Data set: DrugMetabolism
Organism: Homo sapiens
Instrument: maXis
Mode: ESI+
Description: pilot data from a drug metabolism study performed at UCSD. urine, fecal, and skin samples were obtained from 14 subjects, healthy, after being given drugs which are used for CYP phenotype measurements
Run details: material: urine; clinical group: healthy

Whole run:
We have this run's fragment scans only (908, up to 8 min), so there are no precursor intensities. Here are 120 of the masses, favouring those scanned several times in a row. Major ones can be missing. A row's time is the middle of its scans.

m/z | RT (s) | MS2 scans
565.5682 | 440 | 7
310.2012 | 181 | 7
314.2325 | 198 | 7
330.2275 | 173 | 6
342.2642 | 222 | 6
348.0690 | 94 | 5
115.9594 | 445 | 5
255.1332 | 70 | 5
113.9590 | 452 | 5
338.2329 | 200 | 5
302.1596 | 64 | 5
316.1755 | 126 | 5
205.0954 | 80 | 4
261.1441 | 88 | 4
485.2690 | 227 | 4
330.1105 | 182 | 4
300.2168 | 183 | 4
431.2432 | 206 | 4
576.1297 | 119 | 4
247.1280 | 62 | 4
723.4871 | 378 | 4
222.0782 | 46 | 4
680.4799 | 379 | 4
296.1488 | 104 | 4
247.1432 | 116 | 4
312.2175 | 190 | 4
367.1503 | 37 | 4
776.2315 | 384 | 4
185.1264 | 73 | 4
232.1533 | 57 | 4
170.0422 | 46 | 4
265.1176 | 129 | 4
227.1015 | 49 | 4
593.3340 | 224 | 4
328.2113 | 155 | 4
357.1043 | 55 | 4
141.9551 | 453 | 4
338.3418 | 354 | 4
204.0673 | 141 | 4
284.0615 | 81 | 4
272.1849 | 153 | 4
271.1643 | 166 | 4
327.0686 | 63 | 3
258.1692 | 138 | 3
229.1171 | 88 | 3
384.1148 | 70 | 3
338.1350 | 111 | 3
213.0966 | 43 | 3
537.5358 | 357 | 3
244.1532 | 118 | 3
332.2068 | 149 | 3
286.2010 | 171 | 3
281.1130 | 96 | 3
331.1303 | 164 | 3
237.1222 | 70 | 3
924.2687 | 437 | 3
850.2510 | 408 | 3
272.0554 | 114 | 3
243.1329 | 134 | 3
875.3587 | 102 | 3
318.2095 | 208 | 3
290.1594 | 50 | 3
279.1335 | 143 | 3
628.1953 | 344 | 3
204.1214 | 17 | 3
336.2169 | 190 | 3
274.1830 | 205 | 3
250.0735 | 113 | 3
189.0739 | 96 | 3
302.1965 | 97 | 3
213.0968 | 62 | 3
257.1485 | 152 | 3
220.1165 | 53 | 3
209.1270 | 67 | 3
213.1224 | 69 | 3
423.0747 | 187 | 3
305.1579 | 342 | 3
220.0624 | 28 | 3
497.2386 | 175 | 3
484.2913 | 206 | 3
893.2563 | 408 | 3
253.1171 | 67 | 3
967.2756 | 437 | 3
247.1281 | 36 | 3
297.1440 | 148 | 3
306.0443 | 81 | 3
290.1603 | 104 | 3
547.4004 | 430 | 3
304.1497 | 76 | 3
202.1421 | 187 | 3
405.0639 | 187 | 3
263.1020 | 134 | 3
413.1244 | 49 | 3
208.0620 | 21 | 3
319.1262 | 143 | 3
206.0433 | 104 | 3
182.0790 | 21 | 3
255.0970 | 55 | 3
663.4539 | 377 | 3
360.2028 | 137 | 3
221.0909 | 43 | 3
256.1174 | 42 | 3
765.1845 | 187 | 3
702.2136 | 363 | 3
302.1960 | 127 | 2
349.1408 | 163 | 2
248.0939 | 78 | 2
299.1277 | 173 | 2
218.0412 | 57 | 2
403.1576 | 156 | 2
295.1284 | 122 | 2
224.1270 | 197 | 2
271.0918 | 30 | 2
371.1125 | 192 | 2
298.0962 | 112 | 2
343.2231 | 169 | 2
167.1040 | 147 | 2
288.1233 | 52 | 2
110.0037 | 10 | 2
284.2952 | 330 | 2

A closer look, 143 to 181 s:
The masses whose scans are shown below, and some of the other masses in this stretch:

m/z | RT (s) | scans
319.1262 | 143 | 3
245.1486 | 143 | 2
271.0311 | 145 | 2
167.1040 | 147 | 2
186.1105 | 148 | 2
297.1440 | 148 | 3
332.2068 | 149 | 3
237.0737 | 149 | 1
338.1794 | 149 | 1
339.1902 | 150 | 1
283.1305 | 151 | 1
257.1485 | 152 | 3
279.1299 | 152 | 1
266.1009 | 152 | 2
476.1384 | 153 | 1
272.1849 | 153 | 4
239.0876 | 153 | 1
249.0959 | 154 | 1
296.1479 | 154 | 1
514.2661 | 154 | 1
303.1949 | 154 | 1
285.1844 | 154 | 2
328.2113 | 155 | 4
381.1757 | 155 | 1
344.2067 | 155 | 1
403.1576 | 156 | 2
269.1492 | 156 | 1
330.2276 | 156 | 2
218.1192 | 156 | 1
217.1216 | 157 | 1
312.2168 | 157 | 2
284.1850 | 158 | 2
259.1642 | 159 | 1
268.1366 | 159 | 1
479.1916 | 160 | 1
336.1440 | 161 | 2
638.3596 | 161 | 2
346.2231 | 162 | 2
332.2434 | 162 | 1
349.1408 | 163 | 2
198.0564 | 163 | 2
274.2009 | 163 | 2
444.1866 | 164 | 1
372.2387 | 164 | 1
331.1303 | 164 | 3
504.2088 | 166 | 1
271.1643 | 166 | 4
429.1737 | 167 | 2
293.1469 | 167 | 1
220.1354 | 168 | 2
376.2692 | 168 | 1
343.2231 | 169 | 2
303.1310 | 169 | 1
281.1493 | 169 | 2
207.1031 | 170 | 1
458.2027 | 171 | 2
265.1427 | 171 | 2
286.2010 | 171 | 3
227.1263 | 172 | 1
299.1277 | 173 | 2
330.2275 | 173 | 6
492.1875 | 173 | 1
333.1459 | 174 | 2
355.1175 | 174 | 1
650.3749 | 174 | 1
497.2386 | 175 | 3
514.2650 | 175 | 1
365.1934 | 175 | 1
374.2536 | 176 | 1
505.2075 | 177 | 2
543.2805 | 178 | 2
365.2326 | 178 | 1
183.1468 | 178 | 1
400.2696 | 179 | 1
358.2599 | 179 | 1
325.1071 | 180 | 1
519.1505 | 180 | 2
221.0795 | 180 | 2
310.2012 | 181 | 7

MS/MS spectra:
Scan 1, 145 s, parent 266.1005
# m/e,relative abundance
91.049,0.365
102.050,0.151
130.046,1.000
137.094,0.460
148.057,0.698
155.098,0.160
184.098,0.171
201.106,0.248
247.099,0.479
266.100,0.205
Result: Ion formula probably C13H16NO5+. Much of the strong signal is not assigned to this ion.

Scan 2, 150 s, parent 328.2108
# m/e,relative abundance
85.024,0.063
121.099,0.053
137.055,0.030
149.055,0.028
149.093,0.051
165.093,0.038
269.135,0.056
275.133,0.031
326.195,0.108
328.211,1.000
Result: Ion formula probably C17H30NO5+. This spectrum alone may not be enough to confirm it.

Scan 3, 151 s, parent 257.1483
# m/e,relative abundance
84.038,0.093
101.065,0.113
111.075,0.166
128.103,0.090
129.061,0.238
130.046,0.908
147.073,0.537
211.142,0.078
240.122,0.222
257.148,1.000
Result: C12H21N2O4+; most likely C12H20N2O4 as [M+H]+. No structure assigned. Much of the strong signal is not assigned to this ion.

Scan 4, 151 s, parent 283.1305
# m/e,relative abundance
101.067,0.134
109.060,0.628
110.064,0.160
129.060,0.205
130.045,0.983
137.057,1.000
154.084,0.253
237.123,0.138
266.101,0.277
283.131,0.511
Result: Losses from the precursor: NH3 to 266.101, CH2O2 to 237.123.

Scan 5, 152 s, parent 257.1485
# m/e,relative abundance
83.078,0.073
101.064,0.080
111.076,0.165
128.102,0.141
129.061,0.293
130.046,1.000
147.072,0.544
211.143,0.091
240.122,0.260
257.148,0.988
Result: C12H21N2O4+; most likely C12H20N2O4 as [M+H]+. No structure assigned. Much of the strong signal is not assigned to this ion.

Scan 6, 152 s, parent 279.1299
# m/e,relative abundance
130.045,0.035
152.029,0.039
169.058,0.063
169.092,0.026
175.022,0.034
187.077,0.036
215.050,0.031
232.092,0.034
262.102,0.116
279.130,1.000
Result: Appears at about the same time as scan 3, and the two masses fit one molecule, C12H20N2O4, as [M+H]+ there and [M+Na]+ here. So this ion is probably C12H20N2NaO4+.

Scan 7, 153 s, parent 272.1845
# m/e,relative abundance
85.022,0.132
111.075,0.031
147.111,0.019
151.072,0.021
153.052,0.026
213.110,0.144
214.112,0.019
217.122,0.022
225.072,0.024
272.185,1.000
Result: Composition C14H26NO4+; not identified further. A better scan would help confirm this.

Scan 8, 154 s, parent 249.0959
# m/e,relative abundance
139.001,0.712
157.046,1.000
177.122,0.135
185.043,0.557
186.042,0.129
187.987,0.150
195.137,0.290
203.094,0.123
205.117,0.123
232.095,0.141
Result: Ion formula probably C10H17O7+. Much of the strong signal is not assigned to this ion.

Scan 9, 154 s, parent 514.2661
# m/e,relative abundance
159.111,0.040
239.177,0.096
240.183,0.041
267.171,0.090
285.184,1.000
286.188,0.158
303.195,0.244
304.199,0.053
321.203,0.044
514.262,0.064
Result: C25H40NO10+; most likely C25H36O10 as [M+NH4]+. No structure assigned. Confidence 0.75.
Assigned peaks: 514.262 C25H40NO10+ (precursor); 321.203 C19H29O4+; 303.195 C19H27O3+; 285.184 C19H25O2+; 267.171 C19H23O+; 239.177 C18H23+

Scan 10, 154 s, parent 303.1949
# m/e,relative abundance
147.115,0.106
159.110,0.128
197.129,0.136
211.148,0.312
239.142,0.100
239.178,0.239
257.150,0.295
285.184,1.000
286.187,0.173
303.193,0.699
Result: Composition C19H27O3+; not identified further. Confidence 0.97.
Structure candidates for C19H26O3 [M+H]+, most likely first: formestane, CC12CCC3C(CCC4=C(O)C(=O)CCC43C)C1CCC2=O, p=0.10; something else, p=0.90
Assigned peaks: 303.193 C19H27O3+ (precursor); 285.184 C19H25O2+; 257.150 C17H21O2+; 239.178 C18H23+; 239.142 C17H19O+; 211.148 C16H19+; 147.115 C11H15+

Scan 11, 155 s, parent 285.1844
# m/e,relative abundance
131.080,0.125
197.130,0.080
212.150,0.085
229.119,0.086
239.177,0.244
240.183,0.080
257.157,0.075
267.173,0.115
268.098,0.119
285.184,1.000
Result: Ion formula probably C19H25O2+.

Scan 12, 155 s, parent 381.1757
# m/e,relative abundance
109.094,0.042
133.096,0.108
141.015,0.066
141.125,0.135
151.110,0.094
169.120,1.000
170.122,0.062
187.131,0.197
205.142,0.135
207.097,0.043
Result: Ion formula probably C16H29O10+. A better scan would help confirm this. Confidence 0.71.
Assigned peaks: 205.142 C10H21O4+; 187.131 C10H19O3+; 169.120 C10H17O2+; 151.110 C10H15O+

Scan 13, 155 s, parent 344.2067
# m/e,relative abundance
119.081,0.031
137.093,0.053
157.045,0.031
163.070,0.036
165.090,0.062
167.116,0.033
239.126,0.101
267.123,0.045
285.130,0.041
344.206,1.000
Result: Composition C17H30NO6+; not identified further. A better scan would help confirm this.

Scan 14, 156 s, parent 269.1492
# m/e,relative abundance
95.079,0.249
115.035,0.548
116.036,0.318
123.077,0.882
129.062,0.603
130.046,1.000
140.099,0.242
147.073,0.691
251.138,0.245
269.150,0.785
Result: Ion formula probably C13H21N2O4+. Much of the strong signal is not assigned to this ion.

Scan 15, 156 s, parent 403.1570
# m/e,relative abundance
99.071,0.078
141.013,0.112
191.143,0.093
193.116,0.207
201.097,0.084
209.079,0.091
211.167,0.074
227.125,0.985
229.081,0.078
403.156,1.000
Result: Composition C16H28NaO10+; not identified further. A better scan would help confirm this. Confidence 0.92.
Assigned peaks: 403.156 C16H28NaO10+ (precursor); 227.125 C10H20NaO4+; 191.143 C13H19O+

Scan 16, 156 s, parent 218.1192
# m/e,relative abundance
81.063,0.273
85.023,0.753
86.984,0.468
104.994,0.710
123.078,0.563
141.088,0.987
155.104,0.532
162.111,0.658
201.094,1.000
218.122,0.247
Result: Ion formula probably C10H20NO2S+. A better scan would help confirm this. Much of the strong signal is not assigned to this ion.

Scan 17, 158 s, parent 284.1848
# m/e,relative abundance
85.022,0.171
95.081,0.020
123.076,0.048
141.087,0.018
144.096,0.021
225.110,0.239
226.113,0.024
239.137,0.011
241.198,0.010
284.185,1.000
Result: Ion formula probably C15H26NO4+. A better scan would help confirm this.

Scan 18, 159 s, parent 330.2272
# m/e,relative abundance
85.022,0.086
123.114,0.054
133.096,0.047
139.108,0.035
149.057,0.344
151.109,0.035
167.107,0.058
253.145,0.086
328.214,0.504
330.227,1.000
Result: Ion formula probably C17H32NO5+.

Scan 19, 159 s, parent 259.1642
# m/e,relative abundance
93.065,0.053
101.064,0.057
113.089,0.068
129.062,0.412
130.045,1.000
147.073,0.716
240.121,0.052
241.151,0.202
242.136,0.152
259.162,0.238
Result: Composition C12H23N2O4+; not identified further. Much of the strong signal is not assigned to this ion.

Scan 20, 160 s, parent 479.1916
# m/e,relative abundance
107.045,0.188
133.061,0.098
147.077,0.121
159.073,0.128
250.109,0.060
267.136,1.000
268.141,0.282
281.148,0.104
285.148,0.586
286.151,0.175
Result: C24H31O10+; most likely C24H30O10 as [M+H]+. No structure assigned. Confidence 0.94. Likely class: Lignan glycosides.
Structure candidates for C24H30O10 [M+H]+, most likely first: Enterodiol glucuronide, O=C(O)C1OC(Oc2cccc(CC(CO)C(CO)Cc3cccc(O)c3)c2)C(O)C(O)C1O, p=0.15; something else, p=0.85
Assigned peaks: 285.148 C18H21O3+; 267.136 C18H19O2+

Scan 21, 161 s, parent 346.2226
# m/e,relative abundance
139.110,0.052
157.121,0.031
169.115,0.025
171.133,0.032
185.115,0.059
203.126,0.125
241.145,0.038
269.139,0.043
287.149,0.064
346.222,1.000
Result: A weak lead: CAR 10:1;O2, C17H31NO6, [M+H]+. A better scan would help confirm this. Confidence 0.61.
Assigned peaks: 346.222 C17H32NO6+ (precursor); 287.149 C14H23O6+; 269.139 C14H21O5+; 203.126 C10H19O4+; 185.115 C10H17O3+; 157.121 C9H17O2+; 139.110 C9H15O+

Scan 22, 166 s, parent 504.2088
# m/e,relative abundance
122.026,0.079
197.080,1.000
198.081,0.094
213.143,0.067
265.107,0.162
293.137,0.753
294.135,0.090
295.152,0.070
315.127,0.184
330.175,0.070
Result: C22H34NO12+; most likely C22H30O12 as [M+NH4]+. No structure assigned. A better scan would help confirm this. Confidence 0.89.
Assigned peaks: 330.175 C12H28NO9+; 315.127 C11H23O10+; 295.152 C16H23O5+; 294.135 C15H20NO5+; 293.137 C16H21O5+; 265.107 C14H17O5+; 197.080 C10H13O4+

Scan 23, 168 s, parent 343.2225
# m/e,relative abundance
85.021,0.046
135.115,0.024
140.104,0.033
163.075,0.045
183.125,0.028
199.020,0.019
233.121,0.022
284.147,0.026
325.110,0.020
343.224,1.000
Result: Ion formula probably C22H31O3+. This spectrum alone may not be enough to confirm it.

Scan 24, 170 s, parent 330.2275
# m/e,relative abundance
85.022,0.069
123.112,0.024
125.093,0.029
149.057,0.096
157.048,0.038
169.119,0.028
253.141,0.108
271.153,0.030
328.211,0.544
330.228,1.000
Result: Ion formula probably C17H32NO5+.

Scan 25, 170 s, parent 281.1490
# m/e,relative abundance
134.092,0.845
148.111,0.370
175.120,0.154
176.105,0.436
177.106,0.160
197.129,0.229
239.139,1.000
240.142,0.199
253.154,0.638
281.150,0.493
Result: Composition C14H21N2O4+; not identified further. Confidence 0.98. Likely class: Carboxylic acids and derivatives.
Structure candidates for C14H20N2O4 [M+H]+, most likely first: CC(=O)NC(CCCCn1c(C)ccc1C=O)C(=O)O (in silico), p=0.14; CC(=O)NC1C=CC(CCC(NC(C)=O)C(=O)O)C=C1, p=0.09; CC(=O)NC(CCCCn1cccc1C(C)=O)C(=O)O (in silico), p=0.04; something else, p=0.73
Assigned peaks: 281.150 C14H21N2O4+ (precursor); 253.154 C13H21N2O3+; 239.139 C12H19N2O3+; 197.129 C10H17N2O2+; 176.105 C11H14NO+; 148.111 C10H14N+

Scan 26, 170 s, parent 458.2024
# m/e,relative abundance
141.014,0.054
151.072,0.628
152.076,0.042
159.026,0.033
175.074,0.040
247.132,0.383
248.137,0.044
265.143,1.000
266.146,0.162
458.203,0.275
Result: C21H32NO10+; most likely C21H28O10 as [M+NH4]+. No structure assigned. Confidence 0.94.
Structure candidates for C21H28O10 [M+NH4]+, most likely first: gamma-CEHC glucuronide, Cc1c(OC2OC(C(=O)O)C(O)C(O)C2O)cc2c(c1C)OC(C)(CCC(=O)O)CC2, p=0.22; something else, p=0.78
Assigned peaks: 458.203 C21H32NO10+ (precursor); 265.143 C15H21O4+; 247.132 C15H19O3+; 175.074 C11H11O2+

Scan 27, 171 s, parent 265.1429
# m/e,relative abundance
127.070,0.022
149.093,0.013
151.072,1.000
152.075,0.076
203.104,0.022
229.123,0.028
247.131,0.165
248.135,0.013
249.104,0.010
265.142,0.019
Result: Composition C15H21O4+; not identified further. Possibly formed in the source. Much of the strong signal is not assigned to this ion.

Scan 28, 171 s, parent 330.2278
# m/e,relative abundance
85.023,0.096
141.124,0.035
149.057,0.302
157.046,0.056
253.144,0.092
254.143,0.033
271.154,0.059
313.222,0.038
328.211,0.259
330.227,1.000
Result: Ion formula probably C17H32NO5+.

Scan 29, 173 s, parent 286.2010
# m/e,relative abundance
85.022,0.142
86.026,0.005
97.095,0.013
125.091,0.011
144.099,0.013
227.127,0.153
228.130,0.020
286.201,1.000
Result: Composition C15H28NO4+; not identified further.

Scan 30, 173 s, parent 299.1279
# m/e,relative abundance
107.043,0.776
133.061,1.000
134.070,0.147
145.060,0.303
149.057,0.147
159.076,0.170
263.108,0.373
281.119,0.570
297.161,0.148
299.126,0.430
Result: Composition C18H19O4+; not identified further. Much of the strong signal is not assigned to this ion.

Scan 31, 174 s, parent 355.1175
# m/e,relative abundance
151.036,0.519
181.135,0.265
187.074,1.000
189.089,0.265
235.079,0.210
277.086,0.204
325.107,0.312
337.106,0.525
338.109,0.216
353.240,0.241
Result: Composition C20H19O6+; not identified further.

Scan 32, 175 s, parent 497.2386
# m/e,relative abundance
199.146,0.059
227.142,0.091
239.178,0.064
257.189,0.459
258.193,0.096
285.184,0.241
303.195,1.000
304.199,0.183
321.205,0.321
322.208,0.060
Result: C25H37O10+; most likely C25H36O10 as [M+H]+. No structure assigned. Confidence 0.89.
Structure candidates for C25H36O10 [M+H]+, most likely first: Atractyligenin 2-glucuronide, C=C1C2CCC3C4(C)CC(OC5OC(C(=O)O)C(O)C(O)C5O)CC(C(=O)O)C4CCC3(C2)C1O, p=0.12; something else, p=0.88
Assigned peaks: 321.205 C19H29O4+; 303.195 C19H27O3+; 285.184 C19H25O2+; 257.189 C18H25O+; 239.178 C18H23+; 227.142 C16H19O+; 199.146 C15H19+

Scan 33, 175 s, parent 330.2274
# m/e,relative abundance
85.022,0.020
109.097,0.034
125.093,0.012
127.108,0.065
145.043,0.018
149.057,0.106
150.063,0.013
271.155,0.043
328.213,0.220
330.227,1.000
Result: Composition C17H32NO5+; not identified further. A better scan would help confirm this.

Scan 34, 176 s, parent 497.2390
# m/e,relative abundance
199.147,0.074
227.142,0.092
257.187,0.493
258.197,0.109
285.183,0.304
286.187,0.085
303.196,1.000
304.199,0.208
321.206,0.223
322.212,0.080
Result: C25H37O10+; most likely C25H36O10 as [M+H]+. No structure assigned. Confidence 0.87.
Structure candidates for C25H36O10 [M+H]+, most likely first: Atractyligenin 2-glucuronide, C=C1C2CCC3C4(C)CC(OC5OC(C(=O)O)C(O)C(O)C5O)CC(C(=O)O)C4CCC3(C2)C1O, p=0.12; something else, p=0.88
Assigned peaks: 321.206 C19H29O4+; 303.196 C19H27O3+; 285.183 C19H25O2+; 257.187 C18H25O+; 227.142 C16H19O+; 199.147 C15H19+

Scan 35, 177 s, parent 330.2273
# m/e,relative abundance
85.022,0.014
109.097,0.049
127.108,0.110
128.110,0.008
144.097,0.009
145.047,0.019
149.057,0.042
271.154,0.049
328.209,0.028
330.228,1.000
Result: Ion formula probably C17H32NO5+. A better scan would help confirm this.

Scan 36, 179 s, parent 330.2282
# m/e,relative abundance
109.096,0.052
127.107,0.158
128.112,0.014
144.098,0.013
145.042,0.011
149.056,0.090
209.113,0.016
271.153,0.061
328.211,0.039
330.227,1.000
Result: Ion formula probably C17H32NO5+. A better scan would help confirm this.

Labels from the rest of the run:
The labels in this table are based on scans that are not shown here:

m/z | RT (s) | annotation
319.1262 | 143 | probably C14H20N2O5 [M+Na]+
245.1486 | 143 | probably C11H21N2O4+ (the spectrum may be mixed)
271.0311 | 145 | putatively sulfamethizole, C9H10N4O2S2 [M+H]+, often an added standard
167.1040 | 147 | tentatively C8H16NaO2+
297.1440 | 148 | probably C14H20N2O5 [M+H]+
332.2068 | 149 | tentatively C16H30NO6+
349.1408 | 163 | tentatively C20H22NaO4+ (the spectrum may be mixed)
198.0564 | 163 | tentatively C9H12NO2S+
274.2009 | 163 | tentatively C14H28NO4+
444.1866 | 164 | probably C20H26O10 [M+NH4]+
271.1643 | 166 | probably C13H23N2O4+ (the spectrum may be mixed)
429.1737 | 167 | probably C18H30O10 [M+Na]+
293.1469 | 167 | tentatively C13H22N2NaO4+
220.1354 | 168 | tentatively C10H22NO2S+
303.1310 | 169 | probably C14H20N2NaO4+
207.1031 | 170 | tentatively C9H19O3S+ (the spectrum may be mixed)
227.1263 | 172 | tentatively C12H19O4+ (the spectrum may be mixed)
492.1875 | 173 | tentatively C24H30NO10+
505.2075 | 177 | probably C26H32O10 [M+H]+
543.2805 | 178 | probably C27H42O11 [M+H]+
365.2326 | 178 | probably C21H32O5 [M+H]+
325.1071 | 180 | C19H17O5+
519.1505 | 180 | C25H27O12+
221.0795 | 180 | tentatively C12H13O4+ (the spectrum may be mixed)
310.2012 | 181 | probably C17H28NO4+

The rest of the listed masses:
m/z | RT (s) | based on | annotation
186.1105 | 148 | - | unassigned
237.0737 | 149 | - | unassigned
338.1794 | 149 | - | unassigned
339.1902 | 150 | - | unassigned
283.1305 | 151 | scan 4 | unassigned
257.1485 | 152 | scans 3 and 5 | probably C12H20N2O4 [M+H]+ (the spectrum may be mixed)
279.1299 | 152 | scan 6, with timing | probably [M+Na]+ of the molecule that gives 257.1485 (C12H20N2O4)
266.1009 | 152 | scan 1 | tentatively C13H16NO5+ (the spectrum may be mixed)
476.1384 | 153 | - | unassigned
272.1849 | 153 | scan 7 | probably C14H26NO4+
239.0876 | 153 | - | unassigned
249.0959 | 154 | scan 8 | tentatively C10H17O7+ (the spectrum may be mixed)
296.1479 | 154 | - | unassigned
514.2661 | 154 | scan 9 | probably C25H36O10 [M+NH4]+
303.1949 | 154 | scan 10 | C19H27O3+
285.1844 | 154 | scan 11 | tentatively C19H25O2+
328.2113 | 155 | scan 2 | tentatively C17H30NO5+
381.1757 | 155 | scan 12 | tentatively C16H29O10+
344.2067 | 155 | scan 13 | probably C17H30NO6+
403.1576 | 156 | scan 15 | probably C16H28NaO10+
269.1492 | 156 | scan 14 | tentatively C13H21N2O4+ (the spectrum may be mixed)
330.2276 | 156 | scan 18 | tentatively C17H32NO5+
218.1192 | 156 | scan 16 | tentatively C10H20NO2S+ (the spectrum may be mixed)
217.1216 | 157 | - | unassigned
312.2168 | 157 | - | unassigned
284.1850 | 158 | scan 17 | tentatively C15H26NO4+
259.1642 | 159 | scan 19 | probably C12H23N2O4+ (the spectrum may be mixed)
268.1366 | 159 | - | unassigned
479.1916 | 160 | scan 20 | probably C24H30O10 [M+H]+
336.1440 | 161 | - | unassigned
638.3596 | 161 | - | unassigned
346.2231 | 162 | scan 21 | tentatively CAR 10:1;O2, C17H31NO6 [M+H]+
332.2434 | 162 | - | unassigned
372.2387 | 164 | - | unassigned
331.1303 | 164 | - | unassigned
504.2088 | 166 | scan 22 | probably C22H30O12 [M+NH4]+
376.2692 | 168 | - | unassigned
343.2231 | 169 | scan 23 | tentatively C22H31O3+
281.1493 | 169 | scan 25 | C14H21N2O4+
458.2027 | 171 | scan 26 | probably C21H28O10 [M+NH4]+
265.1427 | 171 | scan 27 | probably C15H21O4+ (the spectrum may be mixed)
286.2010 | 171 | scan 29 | probably C15H28NO4+
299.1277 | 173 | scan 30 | probably C18H19O4+ (the spectrum may be mixed)
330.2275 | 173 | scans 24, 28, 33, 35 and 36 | tentatively C17H32NO5+
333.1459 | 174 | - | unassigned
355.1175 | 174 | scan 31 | probably C20H19O6+
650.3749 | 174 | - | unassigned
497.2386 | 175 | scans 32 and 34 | probably C25H36O10 [M+H]+
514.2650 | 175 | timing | probably [M+NH4]+ of the molecule that gives 497.2386 (C25H36O10)
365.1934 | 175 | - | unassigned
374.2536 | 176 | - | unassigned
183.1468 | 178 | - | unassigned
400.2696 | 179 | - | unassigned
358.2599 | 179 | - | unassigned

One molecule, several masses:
- At 152 s, 2 masses probably come from one molecule, C12H20N2O4: 257.1485 [M+H]+ and 279.1299 [M+Na]+.
- At 175 s, 2 masses probably come from one molecule, C25H36O10: 497.2386 [M+H]+ and 514.2650 [M+NH4]+.